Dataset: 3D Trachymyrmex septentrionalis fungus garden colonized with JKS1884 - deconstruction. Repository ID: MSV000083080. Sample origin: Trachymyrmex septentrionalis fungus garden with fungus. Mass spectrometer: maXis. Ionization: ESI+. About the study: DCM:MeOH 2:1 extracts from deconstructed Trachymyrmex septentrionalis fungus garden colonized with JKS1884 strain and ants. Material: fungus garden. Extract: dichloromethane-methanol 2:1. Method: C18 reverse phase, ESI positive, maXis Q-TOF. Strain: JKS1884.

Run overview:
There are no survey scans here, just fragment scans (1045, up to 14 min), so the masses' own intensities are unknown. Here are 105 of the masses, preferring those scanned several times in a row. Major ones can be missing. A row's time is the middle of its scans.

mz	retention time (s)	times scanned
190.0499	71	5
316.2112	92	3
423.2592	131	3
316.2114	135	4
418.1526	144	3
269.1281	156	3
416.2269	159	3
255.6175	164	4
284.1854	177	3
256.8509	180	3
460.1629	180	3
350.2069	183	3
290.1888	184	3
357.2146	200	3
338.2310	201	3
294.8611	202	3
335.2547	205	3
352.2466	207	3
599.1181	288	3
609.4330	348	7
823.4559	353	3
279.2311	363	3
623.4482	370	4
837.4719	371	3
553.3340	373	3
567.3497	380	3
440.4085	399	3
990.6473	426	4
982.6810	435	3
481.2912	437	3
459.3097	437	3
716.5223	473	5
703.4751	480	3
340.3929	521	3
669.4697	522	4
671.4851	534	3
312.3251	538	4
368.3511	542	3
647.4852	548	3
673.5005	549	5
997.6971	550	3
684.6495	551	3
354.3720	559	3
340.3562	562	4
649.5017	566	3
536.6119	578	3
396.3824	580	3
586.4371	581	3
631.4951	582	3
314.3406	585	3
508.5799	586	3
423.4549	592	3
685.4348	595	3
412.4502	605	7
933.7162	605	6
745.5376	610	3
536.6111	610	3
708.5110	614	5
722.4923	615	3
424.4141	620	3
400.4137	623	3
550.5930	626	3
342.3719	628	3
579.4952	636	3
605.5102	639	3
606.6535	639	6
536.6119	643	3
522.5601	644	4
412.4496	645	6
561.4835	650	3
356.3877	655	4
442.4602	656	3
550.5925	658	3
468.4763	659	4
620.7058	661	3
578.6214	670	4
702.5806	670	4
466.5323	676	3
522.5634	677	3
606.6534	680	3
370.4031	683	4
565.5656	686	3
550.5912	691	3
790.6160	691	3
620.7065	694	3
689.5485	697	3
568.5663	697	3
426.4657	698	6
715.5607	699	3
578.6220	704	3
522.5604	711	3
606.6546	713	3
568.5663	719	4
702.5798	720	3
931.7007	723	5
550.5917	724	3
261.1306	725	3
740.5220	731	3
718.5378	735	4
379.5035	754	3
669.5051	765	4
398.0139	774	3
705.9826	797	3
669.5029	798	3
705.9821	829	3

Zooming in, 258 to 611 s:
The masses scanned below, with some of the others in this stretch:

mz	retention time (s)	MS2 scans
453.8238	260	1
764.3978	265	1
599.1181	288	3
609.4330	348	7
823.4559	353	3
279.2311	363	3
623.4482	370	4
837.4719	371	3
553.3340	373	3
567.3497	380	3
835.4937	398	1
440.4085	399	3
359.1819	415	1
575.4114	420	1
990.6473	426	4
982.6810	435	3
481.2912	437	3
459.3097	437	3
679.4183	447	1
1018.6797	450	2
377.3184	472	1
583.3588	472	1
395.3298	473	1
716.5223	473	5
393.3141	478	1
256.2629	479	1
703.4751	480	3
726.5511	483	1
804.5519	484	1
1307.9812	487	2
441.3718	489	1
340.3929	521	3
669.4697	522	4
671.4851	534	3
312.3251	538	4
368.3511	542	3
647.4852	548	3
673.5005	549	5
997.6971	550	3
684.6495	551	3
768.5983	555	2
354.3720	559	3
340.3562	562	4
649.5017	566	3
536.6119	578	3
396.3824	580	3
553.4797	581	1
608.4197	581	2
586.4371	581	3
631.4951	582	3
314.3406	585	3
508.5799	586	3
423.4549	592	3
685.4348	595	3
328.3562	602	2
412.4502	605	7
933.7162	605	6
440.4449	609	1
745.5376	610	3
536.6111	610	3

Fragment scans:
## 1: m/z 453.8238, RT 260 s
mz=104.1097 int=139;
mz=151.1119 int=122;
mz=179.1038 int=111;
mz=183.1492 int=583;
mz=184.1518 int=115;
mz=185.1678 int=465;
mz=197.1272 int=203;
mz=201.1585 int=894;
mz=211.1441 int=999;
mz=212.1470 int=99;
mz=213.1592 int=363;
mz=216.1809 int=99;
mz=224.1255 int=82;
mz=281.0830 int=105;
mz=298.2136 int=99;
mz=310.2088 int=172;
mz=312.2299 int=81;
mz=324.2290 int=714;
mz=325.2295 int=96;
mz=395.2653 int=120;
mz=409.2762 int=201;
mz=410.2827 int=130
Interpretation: Unknown.

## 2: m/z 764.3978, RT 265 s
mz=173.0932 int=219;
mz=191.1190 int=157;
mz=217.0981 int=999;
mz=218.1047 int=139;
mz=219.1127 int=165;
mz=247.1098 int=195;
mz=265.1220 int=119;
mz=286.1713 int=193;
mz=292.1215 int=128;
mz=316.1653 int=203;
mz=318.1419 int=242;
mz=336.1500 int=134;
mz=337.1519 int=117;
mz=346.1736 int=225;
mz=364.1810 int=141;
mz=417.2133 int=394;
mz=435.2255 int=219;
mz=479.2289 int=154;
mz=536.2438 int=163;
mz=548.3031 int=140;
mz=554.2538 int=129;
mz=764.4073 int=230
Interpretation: Fragments: 346.1736 C13H24N5O6+, 318.1419 C11H20N5O6+, 217.0981 C12H13N2O2+. [M+H]+ of C39H53N7O9; a weak lead is Talaromin A, CCC(C)C1NC(=O)C(C)NC(=O)C(C(C)O)NC(=O)C(Cc2ccc(O)cc2)NC(=O)C(C(C)C)NC(=O)c2ccccc2NC(=O)C2CCCN2C1=O or something close to it. Confidence 0.51. Likely class: Carboxylic acids and derivatives.
Candidates for C39H53N7O9 [M+H]+, with the chance of each: Talaromin A, CCC(C)C1NC(=O)C(C)NC(=O)C(C(C)O)NC(=O)C(Cc2ccc(O)cc2)NC(=O)C(C(C)C)NC(=O)c2ccccc2NC(=O)C2CCCN2C1=O 20% | none of these 80%

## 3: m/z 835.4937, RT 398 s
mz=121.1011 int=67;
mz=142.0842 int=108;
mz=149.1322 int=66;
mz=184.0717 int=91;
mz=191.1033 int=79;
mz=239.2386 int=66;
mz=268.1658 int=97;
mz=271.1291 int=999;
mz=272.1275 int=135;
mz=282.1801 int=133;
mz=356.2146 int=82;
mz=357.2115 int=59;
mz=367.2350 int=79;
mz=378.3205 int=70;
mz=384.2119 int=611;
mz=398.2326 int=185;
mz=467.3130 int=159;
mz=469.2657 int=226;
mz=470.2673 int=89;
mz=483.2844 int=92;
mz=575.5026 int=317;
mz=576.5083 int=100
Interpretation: By mass alone: 149.1322 C11H17+, 121.1011 C9H13+.

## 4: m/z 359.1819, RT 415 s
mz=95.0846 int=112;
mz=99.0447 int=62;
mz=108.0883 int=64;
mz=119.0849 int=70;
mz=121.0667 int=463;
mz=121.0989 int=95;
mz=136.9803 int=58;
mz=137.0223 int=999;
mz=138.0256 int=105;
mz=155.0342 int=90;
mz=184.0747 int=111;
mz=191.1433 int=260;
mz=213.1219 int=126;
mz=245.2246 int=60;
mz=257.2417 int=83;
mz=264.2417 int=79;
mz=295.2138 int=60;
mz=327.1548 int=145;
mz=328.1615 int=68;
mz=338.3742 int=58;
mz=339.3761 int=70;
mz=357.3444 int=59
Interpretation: Assigned ions: 191.1433 C13H19O+, 155.0342 C7H7O4+, 119.0849 C9H11+. Best ion formula, uncertain: C19H28NaO5+.

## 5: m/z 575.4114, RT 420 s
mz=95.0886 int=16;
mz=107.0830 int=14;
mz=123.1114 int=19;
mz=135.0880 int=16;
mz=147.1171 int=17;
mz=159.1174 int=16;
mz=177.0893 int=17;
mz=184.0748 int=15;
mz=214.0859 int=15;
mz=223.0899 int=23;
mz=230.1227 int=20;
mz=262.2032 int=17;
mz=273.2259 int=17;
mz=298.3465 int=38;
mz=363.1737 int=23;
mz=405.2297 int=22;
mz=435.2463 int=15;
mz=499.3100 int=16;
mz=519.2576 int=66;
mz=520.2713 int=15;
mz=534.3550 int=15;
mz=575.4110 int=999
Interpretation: By mass alone: 159.1174 C12H15+, 147.1171 C11H15+.

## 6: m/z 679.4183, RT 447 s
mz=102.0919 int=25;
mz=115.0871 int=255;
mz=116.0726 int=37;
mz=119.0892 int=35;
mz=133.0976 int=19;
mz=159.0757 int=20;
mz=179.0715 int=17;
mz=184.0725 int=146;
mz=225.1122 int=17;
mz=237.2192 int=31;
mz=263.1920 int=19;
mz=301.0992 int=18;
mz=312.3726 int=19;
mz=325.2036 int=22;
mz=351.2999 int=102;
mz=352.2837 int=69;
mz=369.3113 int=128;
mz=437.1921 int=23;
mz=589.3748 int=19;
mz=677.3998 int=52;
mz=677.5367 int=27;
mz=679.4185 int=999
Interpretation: By mass alone: 115.0871 C5H11N2O+, 102.0919 C5H12NO+.

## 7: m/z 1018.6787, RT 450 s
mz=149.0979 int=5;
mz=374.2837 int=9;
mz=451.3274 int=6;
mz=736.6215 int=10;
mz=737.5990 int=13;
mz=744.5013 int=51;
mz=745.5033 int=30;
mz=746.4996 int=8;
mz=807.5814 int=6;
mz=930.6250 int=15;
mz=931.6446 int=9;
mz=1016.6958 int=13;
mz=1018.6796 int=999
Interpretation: Likely Surfactin C, CC(C)CCCCCCCCCC1CC(O)=NC(CCC(=O)O)C(O)=NC(CC(C)C)C(O)=NC(CC(C)C)C(O)=NC(C(C)C)C(O)=NC(CC(=O)O)C(O)=NC(CC(C)C)C(O)=NC(CC(C)C)C(=O)O1 or a close isomer (C53H93N7O13, [M+H-H2O]+). This scan alone may not settle the call. Confidence 0.83.
Candidates for C53H93N7O13 [M+H-H2O]+, with the chance of each: Surfactin C, CC(C)CCCCCCCCCC1CC(O)=NC(CCC(=O)O)C(O)=NC(CC(C)C)C(O)=NC(CC(C)C)C(O)=NC(C(C)C)C(O)=NC(CC(=O)O)C(O)=NC(CC(C)C)C(O)=NC(CC(C)C)C(=O)O1 21% | none of these 79%

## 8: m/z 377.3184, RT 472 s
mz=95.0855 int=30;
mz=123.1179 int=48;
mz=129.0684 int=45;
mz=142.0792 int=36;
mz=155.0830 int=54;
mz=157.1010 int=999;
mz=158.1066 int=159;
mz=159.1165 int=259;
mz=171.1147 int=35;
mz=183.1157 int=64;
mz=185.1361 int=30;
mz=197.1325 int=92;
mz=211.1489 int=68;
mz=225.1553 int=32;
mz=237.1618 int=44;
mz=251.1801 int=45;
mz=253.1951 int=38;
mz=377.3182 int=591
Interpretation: By mass alone: 159.1165 C12H15+, 157.1010 C12H13+. Formula candidates: C28H41+, score 0.44.

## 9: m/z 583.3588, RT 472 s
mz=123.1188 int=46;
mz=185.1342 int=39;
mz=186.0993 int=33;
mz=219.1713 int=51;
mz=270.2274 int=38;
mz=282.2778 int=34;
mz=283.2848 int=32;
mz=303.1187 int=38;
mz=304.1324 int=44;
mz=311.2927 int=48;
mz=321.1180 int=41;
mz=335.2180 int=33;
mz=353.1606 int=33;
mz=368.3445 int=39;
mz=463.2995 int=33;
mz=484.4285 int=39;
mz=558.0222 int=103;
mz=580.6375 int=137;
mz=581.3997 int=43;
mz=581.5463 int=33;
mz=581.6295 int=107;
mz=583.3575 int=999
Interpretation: No confident match or formula.

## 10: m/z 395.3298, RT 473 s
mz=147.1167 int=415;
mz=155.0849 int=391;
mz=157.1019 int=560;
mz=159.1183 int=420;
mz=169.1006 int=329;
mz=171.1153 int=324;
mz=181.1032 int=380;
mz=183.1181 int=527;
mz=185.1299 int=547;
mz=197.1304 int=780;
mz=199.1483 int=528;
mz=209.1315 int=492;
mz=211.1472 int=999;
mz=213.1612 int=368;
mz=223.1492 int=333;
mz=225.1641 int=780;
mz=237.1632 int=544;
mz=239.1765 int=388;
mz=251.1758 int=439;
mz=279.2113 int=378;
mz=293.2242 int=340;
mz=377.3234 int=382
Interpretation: The ion is C28H43O+. This scan alone may not settle the call.

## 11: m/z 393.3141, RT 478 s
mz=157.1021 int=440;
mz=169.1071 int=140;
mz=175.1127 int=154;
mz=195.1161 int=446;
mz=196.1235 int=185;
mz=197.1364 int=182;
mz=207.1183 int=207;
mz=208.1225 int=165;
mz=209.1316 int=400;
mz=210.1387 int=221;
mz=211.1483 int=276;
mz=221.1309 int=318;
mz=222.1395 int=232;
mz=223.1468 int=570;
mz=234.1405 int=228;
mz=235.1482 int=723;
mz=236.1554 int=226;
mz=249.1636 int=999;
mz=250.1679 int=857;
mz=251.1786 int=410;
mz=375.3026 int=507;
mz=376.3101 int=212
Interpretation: Best ion formula, uncertain: C28H41O+. Confidence 0.86.

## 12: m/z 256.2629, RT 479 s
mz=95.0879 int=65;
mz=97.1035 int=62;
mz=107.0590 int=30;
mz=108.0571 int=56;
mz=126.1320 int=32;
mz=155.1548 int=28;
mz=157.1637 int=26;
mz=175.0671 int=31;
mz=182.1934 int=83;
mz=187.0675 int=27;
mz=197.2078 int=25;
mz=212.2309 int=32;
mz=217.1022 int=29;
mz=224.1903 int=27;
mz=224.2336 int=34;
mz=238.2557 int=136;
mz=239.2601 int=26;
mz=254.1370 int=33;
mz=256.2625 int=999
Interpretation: Best ion formula, uncertain: C16H34NO+.

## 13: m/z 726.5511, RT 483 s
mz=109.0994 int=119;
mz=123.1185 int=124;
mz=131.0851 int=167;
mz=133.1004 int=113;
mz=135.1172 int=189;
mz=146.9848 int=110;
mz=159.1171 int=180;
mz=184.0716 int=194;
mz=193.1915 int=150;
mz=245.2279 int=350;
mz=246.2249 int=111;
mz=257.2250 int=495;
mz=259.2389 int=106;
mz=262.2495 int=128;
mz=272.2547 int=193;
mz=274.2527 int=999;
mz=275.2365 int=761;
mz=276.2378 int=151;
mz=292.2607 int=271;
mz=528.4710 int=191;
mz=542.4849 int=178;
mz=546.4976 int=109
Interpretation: Likely formula C41H75NO9 ([M+H]+, ion C41H76NO9+). Confidence 0.92. Likely class: Sphingolipids.

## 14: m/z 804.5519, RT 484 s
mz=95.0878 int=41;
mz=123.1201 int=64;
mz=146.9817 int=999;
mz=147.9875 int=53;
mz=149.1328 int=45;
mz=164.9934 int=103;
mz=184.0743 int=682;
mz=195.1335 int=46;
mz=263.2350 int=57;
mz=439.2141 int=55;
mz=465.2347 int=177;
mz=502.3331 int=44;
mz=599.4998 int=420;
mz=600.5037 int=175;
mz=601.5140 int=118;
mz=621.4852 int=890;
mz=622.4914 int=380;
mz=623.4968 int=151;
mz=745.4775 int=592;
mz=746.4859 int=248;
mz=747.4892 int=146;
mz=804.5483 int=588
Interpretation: Assigned product ions: 745.4775 C41H71NaO8P+, 599.4998 C37H68NaO4+, 146.9817 C2H5NaO4P+. A weak lead: PC 36:4, C44H80NO8P, [M+Na]+. Confidence 0.60.

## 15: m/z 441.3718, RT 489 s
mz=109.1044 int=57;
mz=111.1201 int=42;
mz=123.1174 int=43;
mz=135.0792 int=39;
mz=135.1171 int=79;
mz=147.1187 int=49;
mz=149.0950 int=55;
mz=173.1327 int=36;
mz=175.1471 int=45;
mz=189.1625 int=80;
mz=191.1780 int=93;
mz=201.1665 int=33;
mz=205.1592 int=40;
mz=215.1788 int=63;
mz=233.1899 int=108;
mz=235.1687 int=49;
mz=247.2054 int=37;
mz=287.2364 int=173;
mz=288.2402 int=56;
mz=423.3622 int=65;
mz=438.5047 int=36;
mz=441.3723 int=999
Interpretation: Precursor loses H2O to 423.3622. [M+H]+ of C30H48O2; best candidate, uncertain: 11-oxo-alpha-amyrin, CC1CCC2(C)CCC3(C)C(=CC(=O)C4C5(C)CCC(O)C(C)(C)C5CCC43C)C2C1C.

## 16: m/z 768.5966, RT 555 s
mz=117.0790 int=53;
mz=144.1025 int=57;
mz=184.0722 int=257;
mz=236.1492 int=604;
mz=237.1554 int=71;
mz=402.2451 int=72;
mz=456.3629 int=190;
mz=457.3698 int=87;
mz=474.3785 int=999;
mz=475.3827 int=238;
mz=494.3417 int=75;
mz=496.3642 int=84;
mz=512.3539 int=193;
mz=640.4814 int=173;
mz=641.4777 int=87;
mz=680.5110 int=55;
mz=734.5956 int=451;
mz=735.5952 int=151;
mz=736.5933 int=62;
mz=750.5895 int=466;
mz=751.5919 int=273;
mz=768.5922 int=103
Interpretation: Precursor loses H2O to 750.5895. By mass alone: 144.1025 C7H14NO2+.

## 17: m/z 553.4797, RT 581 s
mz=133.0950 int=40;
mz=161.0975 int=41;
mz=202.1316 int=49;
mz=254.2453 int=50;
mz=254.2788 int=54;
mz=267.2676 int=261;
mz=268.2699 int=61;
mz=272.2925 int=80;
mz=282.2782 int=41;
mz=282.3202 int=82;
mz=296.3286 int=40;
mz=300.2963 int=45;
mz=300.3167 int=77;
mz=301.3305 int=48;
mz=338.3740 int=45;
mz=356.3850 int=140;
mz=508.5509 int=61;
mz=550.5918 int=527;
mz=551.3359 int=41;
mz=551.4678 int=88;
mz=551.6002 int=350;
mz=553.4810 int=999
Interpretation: Best ion formula, uncertain: C32H66NaO5+. Another ion of the same compound would help confirm this.

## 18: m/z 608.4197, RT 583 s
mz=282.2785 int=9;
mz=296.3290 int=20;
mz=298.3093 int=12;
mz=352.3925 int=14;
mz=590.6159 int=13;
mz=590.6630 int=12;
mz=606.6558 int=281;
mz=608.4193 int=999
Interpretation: Best ion formula, uncertain: C36H60NNaO3P+. Another ion of the same compound would help confirm this.

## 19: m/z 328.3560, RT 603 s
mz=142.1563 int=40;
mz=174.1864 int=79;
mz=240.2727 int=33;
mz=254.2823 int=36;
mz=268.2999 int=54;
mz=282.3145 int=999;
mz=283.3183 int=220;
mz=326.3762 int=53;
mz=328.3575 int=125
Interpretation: Precursor loses C2H6O to 282.3145. Likely formula C21H45NO ([M+H]+, ion C21H46NO+). This scan alone may not settle the call. Confidence 0.84.

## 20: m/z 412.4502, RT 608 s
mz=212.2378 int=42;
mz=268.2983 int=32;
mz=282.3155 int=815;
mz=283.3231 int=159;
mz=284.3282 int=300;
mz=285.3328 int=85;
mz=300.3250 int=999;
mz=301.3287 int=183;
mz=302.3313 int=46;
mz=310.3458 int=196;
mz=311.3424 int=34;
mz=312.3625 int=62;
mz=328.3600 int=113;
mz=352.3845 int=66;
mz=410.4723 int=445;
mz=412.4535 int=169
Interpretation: Likely formula C27H58NO ([M]+, ion C27H58NO+). Confidence 0.82. Likely class: Organonitrogen compounds. This scan alone may not settle the call.

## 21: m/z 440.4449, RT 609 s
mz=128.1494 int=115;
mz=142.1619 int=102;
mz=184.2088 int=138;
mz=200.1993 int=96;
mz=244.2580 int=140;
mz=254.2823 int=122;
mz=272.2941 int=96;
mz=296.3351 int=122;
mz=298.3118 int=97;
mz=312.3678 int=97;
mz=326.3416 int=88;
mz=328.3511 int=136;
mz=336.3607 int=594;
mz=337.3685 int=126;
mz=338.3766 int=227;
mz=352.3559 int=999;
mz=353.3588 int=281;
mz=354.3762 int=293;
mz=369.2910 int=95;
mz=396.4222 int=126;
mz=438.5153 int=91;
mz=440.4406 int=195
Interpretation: Best ion formula, uncertain: C28H58NO2+. This scan alone may not settle the call.

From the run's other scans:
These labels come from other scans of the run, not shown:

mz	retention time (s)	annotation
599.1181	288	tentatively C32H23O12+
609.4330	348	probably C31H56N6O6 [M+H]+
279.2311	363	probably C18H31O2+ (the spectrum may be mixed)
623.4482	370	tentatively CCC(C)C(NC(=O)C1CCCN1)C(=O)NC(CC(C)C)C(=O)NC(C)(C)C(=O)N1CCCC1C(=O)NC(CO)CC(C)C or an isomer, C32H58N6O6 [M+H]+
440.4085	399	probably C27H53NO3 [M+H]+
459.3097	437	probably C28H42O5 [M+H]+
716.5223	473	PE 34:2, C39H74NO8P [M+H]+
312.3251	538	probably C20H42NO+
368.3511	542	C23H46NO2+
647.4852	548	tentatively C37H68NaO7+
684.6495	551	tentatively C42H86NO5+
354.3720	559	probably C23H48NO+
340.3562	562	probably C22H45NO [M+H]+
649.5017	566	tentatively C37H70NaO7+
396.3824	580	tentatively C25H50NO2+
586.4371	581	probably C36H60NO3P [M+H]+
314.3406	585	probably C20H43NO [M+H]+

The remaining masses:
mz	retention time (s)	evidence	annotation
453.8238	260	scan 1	unlabelled
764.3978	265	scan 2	tentatively Talaromin A or an isomer, C39H53N7O9 [M+H]+
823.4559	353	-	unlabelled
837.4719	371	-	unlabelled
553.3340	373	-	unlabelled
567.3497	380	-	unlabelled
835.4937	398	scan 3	unlabelled
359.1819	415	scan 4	tentatively C19H28NaO5+
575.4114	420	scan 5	unlabelled
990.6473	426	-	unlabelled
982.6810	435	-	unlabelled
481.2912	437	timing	probably [M+Na]+ of the molecule that gives 459.3097 (C28H42O5)
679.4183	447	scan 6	unlabelled
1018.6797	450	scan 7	likely Surfactin C or an isomer, C53H93N7O13 [M+H-H2O]+
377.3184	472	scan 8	unlabelled
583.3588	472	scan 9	unlabelled
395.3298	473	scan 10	probably C28H43O+
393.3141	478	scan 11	tentatively C28H41O+
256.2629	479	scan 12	tentatively C16H34NO+
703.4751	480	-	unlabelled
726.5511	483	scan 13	probably C41H75NO9 [M+H]+
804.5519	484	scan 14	tentatively PC 36:4, C44H80NO8P [M+Na]+
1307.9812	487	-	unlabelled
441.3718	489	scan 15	tentatively 11-oxo-alpha-amyrin, C30H48O2 [M+H]+
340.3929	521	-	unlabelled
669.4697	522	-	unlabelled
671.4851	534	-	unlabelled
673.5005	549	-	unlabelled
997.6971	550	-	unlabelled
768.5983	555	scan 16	unlabelled
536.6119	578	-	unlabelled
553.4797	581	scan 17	tentatively C32H66NaO5+
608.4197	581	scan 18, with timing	probably [M+Na]+ of the molecule that gives 586.4371 (C36H60NO3P)
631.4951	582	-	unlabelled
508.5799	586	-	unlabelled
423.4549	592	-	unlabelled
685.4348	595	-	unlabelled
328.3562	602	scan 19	probably C21H45NO [M+H]+
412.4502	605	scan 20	probably C27H58NO [M]+
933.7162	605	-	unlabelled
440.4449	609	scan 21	tentatively C28H58NO2+
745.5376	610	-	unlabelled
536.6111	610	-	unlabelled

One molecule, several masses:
- At 437 s, 2 masses probably come from one molecule, C28H42O5: 459.3097 [M+H]+ and 481.2912 [M+Na]+.
- At 581 s, 2 masses probably come from one molecule, C36H60NO3P: 586.4371 [M+H]+ and 608.4197 [M+Na]+.